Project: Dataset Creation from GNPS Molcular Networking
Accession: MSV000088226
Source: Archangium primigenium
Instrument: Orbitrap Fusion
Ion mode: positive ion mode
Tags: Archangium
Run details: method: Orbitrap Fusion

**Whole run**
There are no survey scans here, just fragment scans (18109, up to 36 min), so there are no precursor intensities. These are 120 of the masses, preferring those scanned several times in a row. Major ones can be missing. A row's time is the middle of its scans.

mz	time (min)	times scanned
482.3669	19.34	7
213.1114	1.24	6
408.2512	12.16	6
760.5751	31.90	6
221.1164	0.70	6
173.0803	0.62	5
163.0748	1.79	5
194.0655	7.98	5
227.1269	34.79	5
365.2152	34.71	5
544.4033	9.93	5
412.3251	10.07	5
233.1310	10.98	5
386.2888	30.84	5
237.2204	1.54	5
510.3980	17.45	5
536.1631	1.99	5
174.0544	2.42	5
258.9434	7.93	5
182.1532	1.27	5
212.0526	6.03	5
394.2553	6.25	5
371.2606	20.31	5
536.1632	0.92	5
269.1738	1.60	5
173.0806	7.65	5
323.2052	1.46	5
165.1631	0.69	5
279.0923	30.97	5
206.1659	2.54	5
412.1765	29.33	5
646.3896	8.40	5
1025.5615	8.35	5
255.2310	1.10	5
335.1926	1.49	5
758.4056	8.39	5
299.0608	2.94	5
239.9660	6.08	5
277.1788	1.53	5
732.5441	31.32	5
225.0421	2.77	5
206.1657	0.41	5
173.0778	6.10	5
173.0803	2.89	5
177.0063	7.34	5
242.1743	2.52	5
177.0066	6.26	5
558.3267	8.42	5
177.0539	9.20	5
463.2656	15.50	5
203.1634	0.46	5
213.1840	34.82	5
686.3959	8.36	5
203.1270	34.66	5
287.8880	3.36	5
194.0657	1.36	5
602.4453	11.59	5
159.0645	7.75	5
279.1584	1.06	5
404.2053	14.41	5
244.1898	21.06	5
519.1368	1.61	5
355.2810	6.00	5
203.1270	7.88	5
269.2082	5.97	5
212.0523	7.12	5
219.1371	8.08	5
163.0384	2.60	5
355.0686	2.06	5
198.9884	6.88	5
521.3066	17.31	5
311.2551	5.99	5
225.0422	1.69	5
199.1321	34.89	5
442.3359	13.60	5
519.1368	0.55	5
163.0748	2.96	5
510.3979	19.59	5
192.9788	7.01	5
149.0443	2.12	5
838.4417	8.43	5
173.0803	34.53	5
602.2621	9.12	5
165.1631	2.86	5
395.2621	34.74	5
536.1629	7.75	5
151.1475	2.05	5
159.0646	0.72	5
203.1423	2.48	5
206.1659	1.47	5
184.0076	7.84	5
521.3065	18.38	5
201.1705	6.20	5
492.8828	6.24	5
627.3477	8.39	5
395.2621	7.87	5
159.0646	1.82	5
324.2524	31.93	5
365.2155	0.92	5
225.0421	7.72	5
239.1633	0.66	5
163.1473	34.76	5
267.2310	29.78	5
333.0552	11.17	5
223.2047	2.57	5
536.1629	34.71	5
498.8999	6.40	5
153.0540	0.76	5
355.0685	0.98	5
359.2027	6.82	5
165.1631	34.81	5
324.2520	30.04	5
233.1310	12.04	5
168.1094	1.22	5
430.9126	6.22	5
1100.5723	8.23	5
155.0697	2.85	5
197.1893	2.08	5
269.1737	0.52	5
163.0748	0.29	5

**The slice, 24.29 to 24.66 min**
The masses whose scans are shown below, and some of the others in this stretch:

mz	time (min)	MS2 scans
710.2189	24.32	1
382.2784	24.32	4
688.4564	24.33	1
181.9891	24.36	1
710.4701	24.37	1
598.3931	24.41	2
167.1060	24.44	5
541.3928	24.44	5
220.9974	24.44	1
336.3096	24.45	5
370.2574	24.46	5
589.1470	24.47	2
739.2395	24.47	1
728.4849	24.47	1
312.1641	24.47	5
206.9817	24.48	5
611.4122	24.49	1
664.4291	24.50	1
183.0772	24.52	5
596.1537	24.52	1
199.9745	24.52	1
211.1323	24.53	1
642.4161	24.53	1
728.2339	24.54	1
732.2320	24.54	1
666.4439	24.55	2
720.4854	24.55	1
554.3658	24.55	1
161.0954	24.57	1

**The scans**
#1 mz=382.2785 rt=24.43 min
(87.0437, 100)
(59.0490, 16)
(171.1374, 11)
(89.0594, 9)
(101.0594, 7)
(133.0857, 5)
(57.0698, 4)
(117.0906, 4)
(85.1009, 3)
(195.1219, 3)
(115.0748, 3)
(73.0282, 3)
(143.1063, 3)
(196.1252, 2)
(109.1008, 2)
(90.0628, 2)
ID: Likely formula C18H36O7 ([M+NH4]+, ion C18H40NO7+). Estimated probability 0.89.
Peak assignments: 57.0698 C4H9+; 59.0490 C3H7O+; 87.0437 C4H7O2+; 89.0594 C4H9O2+; 101.0594 C5H9O2+; 117.0906 C6H13O2+; 171.1374 C10H19O2+

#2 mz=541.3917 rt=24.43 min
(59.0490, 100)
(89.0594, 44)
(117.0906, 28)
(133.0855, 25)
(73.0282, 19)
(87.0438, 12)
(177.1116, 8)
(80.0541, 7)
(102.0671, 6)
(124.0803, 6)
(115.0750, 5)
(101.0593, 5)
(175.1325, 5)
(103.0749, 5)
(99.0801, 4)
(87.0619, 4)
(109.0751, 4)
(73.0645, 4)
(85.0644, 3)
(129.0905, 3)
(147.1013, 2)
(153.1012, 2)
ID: Composition C27H57O10+; not identified further. Estimated probability 0.98.
Peak assignments: 59.0490 C3H7O+; 73.0282 C3H5O2+; 87.0438 C4H7O2+; 89.0594 C4H9O2+; 99.0801 C6H11O+; 101.0593 C5H9O2+; 103.0749 C5H11O2+; 115.0750 C6H11O2+; 117.0906 C6H13O2+; 175.1325 C9H19O3+; 177.1116 C8H17O4+

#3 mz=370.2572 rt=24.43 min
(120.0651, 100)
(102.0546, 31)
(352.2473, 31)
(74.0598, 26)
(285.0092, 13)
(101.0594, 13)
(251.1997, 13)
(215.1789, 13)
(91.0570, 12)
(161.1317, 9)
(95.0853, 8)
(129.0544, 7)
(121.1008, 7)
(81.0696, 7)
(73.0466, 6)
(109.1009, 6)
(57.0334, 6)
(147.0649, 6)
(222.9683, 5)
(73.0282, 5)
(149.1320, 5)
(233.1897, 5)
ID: Likely formula C20H35NO5 ([M+H]+, ion C20H36NO5+). Estimated probability 0.92. Likely class: Carboxylic acids and derivatives.
Peak assignments: 57.0334 C3H5O+; 73.0282 C3H5O2+; 74.0598 C3H8NO+; 81.0696 C6H9+; 95.0853 C7H11+; 101.0594 C5H9O2+; 102.0546 C4H8NO2+; 109.1009 C8H13+; 120.0651 C4H10NO3+; 121.1008 C9H13+; 129.0544 C6H9O3+; 147.0649 C6H11O4+; 149.1320 C11H17+; 161.1317 C12H17+; 233.1897 C16H25O+ (C4H11NO4 lost); 251.1997 C16H27O2+ (C4H9NO3 lost); 352.2473 C20H34NO4+ (H2O lost)

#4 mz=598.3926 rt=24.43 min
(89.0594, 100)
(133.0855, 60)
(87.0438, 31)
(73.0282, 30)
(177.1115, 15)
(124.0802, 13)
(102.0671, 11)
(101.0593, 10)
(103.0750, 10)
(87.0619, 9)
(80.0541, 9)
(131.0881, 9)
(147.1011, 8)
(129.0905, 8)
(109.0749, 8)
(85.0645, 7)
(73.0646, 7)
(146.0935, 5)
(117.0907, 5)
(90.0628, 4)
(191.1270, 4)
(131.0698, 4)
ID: Candidate ion formulas, none certain: C32H56NO9+ 0.58. Assuming C32H56NO9+: peaks explained: 147.1011 C7H15O3+, 129.0905 C7H13O2+, 117.0907 C6H13O2+, 103.0750 C5H11O2+, 101.0593 C5H9O2+, 87.0438 C4H7O2+, 85.0645 C5H9O+, 73.0646 C4H9O+, 73.0282 C3H5O2+.

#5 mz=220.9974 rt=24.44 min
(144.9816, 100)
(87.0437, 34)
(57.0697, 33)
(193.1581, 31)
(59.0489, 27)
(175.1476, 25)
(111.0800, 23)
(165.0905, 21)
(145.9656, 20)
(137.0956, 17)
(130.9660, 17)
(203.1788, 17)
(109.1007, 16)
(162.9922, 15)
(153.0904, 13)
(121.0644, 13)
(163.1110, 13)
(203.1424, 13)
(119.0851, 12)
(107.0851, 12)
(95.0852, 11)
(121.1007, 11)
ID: Precursor loses C2H5NO2 to 145.9656.

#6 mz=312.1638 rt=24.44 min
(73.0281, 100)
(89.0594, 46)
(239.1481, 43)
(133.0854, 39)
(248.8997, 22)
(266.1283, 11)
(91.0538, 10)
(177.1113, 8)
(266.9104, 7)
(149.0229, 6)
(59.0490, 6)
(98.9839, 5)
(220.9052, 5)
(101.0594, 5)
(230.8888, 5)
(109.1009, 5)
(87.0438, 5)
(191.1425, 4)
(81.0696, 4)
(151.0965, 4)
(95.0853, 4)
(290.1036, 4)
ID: Likely formula C12H22O8 ([M+NH4]+, ion C12H26NO8+). Estimated probability 0.77.
Peak assignments: 59.0490 C3H7O+; 73.0281 C3H5O2+; 81.0696 C6H9+; 87.0438 C4H7O2+; 89.0594 C4H9O2+; 91.0538 C7H7+; 101.0594 C5H9O2+; 109.1009 C8H13+; 149.0229 C8H5O3+; 177.1113 C8H17O4+ (C4H9NO4 lost); 239.1481 C10H23O6+ (C2H3NO2 lost)
Structure candidates for C12H22O8 [M+NH4]+, most likely first: O=COCCOCCOCCOCCOCCOC=O (in silico): 14%; O=C(O)CCOCCOCCOCCOCCC(=O)O: 7%; not listed: 79%

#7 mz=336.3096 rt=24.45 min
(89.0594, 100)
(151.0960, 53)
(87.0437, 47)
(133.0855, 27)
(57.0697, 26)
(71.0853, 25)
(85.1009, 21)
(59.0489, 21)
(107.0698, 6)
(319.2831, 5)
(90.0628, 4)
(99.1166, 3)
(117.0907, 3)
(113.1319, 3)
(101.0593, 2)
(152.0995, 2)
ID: Tentatively Triethylene Glycol Monododecyl Ether, CCCCCCCCCCCCOCCOCCOCCO or a related isomer (C18H38O4, [M+NH4]+). Estimated probability 0.50.
Peak assignments: 57.0697 C4H9+; 59.0489 C3H7O+; 71.0853 C5H11+; 85.1009 C6H13+; 87.0437 C4H7O2+; 107.0698 C4H11O3+; 151.0960 C6H15O4+ (C12H27N lost); 319.2831 C18H39O4+ (NH3 lost)

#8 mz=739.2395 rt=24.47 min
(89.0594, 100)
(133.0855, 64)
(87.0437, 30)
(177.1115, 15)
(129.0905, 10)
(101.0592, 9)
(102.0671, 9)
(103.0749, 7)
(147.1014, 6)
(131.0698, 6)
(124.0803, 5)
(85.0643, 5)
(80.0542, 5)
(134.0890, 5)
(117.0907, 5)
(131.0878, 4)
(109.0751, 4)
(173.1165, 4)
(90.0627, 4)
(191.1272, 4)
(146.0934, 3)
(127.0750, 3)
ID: Candidate ion formulas, none certain: C32H44NaO18+ 0.39; C34H43O18+ 0.30. Small ions: 147.1014 C7H15O3+, 131.0698 C6H11O3+, 129.0905 C7H13O2+, 103.0749 C5H11O2+, 101.0592 C5H9O2+, 89.0594 C4H9O2+, 87.0437 C4H7O2+, 85.0643 C5H9O+. Commonly read as 89.0594 (polyethylene glycol unit), though other structures fit.

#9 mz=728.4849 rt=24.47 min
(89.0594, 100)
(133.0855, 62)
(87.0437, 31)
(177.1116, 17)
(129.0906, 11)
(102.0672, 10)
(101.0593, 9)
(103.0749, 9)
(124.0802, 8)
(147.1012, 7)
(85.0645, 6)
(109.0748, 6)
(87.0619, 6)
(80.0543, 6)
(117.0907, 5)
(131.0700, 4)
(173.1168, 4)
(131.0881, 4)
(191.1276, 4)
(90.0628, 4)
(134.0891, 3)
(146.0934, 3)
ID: Small ions: 147.1012 C7H15O3+, 129.0906 C7H13O2+, 103.0749 C5H11O2+, 101.0593 C5H9O2+, 89.0594 C4H9O2+, 87.0437 C4H7O2+, 85.0645 C5H9O+. Commonly read as 89.0594 (polyethylene glycol unit), though other structures fit.

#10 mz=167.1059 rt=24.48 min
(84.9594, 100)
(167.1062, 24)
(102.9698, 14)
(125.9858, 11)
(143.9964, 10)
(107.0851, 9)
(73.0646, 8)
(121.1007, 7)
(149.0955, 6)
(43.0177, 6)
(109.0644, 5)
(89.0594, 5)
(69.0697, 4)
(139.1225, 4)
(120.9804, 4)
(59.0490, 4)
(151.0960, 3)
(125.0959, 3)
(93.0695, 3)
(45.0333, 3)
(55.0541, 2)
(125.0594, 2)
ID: Best ion formula, uncertain: C10H15O2+. Some main peaks are unassigned, so the spectrum may be mixed.

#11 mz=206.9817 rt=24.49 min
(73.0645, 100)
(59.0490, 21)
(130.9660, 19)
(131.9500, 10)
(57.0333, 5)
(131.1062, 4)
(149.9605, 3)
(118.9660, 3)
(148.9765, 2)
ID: Unknown.

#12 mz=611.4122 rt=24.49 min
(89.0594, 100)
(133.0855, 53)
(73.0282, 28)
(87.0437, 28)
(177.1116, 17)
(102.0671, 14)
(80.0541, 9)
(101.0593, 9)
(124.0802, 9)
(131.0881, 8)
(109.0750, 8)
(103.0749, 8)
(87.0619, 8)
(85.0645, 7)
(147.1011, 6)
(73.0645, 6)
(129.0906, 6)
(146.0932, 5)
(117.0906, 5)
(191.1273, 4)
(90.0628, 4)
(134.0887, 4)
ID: Candidate ion formulas, none certain: C34H59O9+ 0.23. Small ions: 147.1011 C7H15O3+, 129.0906 C7H13O2+, 103.0749 C5H11O2+, 101.0593 C5H9O2+, 89.0594 C4H9O2+, 87.0437 C4H7O2+, 85.0645 C5H9O+, 73.0645 C4H9O+, 73.0282 C3H5O2+. Commonly read as 89.0594 (polyethylene glycol unit), though other structures fit.

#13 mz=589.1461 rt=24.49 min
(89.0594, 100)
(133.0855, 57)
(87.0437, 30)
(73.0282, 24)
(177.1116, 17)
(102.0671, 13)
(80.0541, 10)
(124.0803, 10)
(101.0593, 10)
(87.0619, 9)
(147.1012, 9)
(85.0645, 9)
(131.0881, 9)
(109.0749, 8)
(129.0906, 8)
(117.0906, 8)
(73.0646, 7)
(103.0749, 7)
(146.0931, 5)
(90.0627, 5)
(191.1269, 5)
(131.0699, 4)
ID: Candidate ion formulas, none certain: C35H25O9+ 0.15. Small ions: 147.1012 C7H15O3+, 129.0906 C7H13O2+, 117.0906 C6H13O2+, 103.0749 C5H11O2+, 101.0593 C5H9O2+, 89.0594 C4H9O2+, 87.0437 C4H7O2+, 85.0645 C5H9O+, 73.0646 C4H9O+, 73.0282 C3H5O2+. Commonly read as 89.0594 (polyethylene glycol unit), though other structures fit.

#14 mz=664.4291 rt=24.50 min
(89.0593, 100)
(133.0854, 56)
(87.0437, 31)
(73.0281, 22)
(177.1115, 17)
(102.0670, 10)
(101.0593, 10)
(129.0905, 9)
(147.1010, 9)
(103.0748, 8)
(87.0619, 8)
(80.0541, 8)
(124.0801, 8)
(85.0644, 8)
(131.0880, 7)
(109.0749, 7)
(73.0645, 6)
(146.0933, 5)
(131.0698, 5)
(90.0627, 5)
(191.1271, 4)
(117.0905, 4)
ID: Best ion formula, uncertain: C30H66NO12S+. The call may need more than this one scan. Estimated probability 0.63.
Peak assignments: 73.0281 C3H5O2+; 73.0645 C4H9O+; 85.0644 C5H9O+; 87.0437 C4H7O2+; 89.0593 C4H9O2+; 101.0593 C5H9O2+; 103.0748 C5H11O2+; 117.0905 C6H13O2+; 129.0905 C7H13O2+; 131.0698 C6H11O3+; 131.0880 C7H15S+; 147.1010 C7H15O3+; 177.1115 C8H17O4+; 191.1271 C9H19O4+
Structure candidates for C30H62O12S [M+NH4]+, most likely first: CCCCCCCCCCCCCCOCCOCCOCCOCCOCCOCCOCCOCCOS(=O)(=O)O: 36%; not listed: 64%

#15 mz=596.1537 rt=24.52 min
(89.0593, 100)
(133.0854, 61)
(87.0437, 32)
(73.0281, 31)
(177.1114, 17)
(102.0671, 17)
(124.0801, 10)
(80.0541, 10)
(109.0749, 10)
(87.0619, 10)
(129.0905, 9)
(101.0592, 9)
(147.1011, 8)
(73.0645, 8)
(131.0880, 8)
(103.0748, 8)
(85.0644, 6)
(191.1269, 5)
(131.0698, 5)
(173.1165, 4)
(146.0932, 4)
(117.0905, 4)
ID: Candidate ion formulas, none certain: C33H26NO10+ 0.24; C23H35NO13PS+ 0.08. Small ions: 147.1011 C7H15O3+, 131.0698 C6H11O3+, 129.0905 C7H13O2+, 103.0748 C5H11O2+, 101.0592 C5H9O2+, 89.0593 C4H9O2+, 87.0437 C4H7O2+, 85.0644 C5H9O+, 73.0645 C4H9O+, 73.0281 C3H5O2+. Commonly read as 89.0593 (polyethylene glycol unit), though other structures fit.

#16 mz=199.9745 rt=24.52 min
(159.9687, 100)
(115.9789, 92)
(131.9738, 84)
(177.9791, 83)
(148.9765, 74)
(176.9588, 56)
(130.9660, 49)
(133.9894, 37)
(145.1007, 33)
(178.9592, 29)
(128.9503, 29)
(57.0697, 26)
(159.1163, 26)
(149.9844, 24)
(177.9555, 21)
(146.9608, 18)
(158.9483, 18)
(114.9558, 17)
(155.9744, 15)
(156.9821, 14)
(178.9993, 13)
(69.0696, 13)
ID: Likely inorganic or metal-containing ion. Estimated probability 0.80.

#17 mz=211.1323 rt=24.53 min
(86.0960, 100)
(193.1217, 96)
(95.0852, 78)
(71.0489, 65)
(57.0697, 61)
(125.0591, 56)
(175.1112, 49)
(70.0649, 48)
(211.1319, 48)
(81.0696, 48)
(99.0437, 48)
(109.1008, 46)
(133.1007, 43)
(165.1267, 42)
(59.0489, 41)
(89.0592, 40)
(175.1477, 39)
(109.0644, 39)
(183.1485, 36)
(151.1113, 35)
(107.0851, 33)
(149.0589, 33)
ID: Precursor loses H2O to 193.1217, 2 H2O to 175.1112, CH2O2 to 165.1267, C2H4O2 to 151.1113. Small ions: 165.1267 C11H17O+, 151.1113 C10H15O+, 125.0591 C7H9O2+, 109.1008 C8H13+, 109.0644 C7H9O+, 107.0851 C8H11+, 99.0437 C5H7O2+, 95.0852 C7H11+, 89.0592 C4H9O2+, 86.0960 C5H12N+, 81.0696 C6H9+, 71.0489 C4H7O+, 59.0489 C3H7O+, 57.0697 C4H9+. Commonly read as 89.0592 (polyethylene glycol unit), 86.0960 (leucine or isoleucine immonium), though other structures fit.

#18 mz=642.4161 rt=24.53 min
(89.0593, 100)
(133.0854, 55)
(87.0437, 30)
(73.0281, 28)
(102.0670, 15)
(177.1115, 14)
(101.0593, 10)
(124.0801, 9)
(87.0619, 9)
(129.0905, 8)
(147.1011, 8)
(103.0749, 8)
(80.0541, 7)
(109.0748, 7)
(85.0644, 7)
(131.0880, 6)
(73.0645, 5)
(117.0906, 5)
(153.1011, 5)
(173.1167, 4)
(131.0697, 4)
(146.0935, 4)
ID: Small ions: 147.1011 C7H15O3+, 129.0905 C7H13O2+, 103.0749 C5H11O2+, 101.0593 C5H9O2+, 89.0593 C4H9O2+, 87.0437 C4H7O2+, 85.0644 C5H9O+, 73.0645 C4H9O+, 73.0281 C3H5O2+. Commonly read as 89.0593 (polyethylene glycol unit), though other structures fit.

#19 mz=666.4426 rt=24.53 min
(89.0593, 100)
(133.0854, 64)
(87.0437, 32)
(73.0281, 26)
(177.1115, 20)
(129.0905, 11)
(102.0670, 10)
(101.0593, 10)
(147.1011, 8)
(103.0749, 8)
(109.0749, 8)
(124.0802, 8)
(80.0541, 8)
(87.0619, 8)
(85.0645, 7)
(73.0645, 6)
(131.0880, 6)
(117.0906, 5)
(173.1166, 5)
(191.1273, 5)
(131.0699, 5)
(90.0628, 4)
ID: Small ions: 147.1011 C7H15O3+, 129.0905 C7H13O2+, 117.0906 C6H13O2+, 103.0749 C5H11O2+, 101.0593 C5H9O2+, 89.0593 C4H9O2+, 87.0437 C4H7O2+, 85.0645 C5H9O+, 73.0645 C4H9O+, 73.0281 C3H5O2+. Commonly read as 89.0593 (polyethylene glycol unit), though other structures fit.

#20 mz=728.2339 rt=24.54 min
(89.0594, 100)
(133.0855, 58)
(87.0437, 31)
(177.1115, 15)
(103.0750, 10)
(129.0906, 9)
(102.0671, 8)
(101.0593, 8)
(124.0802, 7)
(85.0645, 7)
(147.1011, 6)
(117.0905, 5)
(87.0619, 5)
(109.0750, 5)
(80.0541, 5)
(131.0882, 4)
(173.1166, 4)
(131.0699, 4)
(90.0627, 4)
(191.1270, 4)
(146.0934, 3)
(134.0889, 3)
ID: Small ions: 147.1011 C7H15O3+, 129.0906 C7H13O2+, 117.0905 C6H13O2+, 103.0750 C5H11O2+, 101.0593 C5H9O2+, 89.0594 C4H9O2+, 87.0437 C4H7O2+, 85.0645 C5H9O+. Commonly read as 89.0594 (polyethylene glycol unit), though other structures fit.

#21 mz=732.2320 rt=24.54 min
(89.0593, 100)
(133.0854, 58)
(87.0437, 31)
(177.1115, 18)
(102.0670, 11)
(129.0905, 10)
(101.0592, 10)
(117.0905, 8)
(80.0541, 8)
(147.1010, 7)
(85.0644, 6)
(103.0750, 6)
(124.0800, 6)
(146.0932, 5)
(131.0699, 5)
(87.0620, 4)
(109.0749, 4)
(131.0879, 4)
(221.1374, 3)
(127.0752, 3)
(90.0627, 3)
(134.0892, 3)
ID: Best formula C31H38O19 as [M+NH4]+; not identified further.
Peak assignments: 85.0644 C5H9O+; 87.0437 C4H7O2+; 89.0593 C4H9O2+; 101.0592 C5H9O2+; 103.0750 C5H11O2+; 117.0905 C6H13O2+; 129.0905 C7H13O2+; 131.0699 C6H11O3+; 147.1010 C7H15O3+; 177.1115 C8H17O4+

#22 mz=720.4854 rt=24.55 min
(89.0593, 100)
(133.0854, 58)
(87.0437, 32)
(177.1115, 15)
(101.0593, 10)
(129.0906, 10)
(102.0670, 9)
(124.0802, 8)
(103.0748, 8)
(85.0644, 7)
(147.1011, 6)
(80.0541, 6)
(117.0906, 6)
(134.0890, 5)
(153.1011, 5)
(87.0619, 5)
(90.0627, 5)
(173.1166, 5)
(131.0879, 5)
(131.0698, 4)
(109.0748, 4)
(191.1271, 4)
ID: Candidate ion formulas, none certain: C37H70NO12+ 0.28. Small ions: 147.1011 C7H15O3+, 129.0906 C7H13O2+, 117.0906 C6H13O2+, 103.0748 C5H11O2+, 101.0593 C5H9O2+, 89.0593 C4H9O2+, 87.0437 C4H7O2+, 85.0644 C5H9O+. Commonly read as 89.0593 (polyethylene glycol unit), though other structures fit.

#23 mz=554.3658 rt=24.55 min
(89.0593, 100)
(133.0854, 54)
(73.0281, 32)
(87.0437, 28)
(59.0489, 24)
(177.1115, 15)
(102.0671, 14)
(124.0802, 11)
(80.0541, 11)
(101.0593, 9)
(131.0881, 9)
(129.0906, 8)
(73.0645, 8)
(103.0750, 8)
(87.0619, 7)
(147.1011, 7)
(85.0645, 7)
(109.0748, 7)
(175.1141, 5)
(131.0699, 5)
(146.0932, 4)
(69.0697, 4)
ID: Best ion formula, uncertain: C30H52NO8+. Estimated probability 0.53.
Peak assignments: 59.0489 C3H7O+; 69.0697 C5H9+; 73.0281 C3H5O2+; 73.0645 C4H9O+; 85.0645 C5H9O+; 87.0437 C4H7O2+; 101.0593 C5H9O2+; 103.0750 C5H11O2+; 129.0906 C7H13O2+; 131.0699 C6H11O3+; 147.1011 C7H15O3+

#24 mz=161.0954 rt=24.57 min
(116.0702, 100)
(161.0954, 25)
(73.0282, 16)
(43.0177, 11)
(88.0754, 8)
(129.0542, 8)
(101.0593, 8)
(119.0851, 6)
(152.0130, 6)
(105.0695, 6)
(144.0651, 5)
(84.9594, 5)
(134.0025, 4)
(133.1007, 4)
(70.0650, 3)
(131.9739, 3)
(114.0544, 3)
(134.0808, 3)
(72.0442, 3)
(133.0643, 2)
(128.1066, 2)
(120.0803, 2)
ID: Best ion formula, uncertain: C11H13O+. The call may need more than this one scan. Some main peaks are unassigned, so the spectrum may be mixed.

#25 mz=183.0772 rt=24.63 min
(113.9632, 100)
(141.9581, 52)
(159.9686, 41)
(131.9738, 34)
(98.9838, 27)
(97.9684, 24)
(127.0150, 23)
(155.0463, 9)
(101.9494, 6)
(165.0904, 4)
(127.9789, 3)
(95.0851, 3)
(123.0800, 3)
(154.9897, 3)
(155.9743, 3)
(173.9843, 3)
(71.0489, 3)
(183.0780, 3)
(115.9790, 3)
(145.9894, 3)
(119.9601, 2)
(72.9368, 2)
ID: Best ion formula, uncertain: C6H16O4P+. Some main peaks are unassigned, so the spectrum may be mixed.

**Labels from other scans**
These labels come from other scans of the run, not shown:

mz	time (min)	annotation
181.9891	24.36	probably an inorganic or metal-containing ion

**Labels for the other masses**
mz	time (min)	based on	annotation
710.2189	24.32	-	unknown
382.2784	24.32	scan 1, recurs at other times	probably C18H36O7 [M+NH4]+ (perhaps background, or a peak's tail)
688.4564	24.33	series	likely an ethoxylated polymer, one of a series 44.026 Da apart in neutral mass
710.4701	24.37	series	likely an ethoxylated polymer, one of a series 44.026 Da apart in neutral mass
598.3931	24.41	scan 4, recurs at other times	unknown (perhaps background, or a peak's tail)
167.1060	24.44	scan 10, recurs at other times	tentatively C10H15O2+ (the spectrum may be mixed) (perhaps background, or a peak's tail)
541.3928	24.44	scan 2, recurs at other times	C27H57O10+ (perhaps background, or a peak's tail)
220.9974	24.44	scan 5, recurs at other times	unknown (perhaps background, or a peak's tail)
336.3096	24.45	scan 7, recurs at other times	tentatively Triethylene Glycol Monododecyl Ether or an isomer, C18H38O4 [M+NH4]+, usually a lab contaminant (perhaps background, or a peak's tail)
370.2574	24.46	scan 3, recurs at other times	probably C20H35NO5 [M+H]+ (perhaps background, or a peak's tail)
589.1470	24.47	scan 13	unknown
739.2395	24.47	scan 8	unknown
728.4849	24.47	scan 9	unknown
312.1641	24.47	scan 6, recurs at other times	probably C12H22O8 [M+NH4]+ (perhaps background, or a peak's tail)
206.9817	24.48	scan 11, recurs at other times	unknown (perhaps background, or a peak's tail)
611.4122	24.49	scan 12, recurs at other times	unknown (perhaps background, or a peak's tail)
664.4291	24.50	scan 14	tentatively C30H66NO12S+
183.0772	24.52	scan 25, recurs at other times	tentatively C6H16O4P+ (the spectrum may be mixed) (perhaps background, or a peak's tail)
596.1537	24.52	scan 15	unknown
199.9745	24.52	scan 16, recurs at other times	probably an inorganic or metal-containing ion (perhaps background, or a peak's tail)
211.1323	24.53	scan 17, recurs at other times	unknown (perhaps background, or a peak's tail)
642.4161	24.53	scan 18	unknown
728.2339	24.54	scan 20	unknown
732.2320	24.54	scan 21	probably C31H38O19 [M+NH4]+
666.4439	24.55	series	likely an ethoxylated polymer, one of a series 44.026 Da apart in neutral mass
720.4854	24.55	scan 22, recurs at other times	unknown (perhaps background, or a peak's tail)
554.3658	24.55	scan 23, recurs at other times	tentatively C30H52NO8+ (perhaps background, or a peak's tail)
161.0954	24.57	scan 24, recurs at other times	tentatively C11H13O+ (the spectrum may be mixed) (perhaps background, or a peak's tail)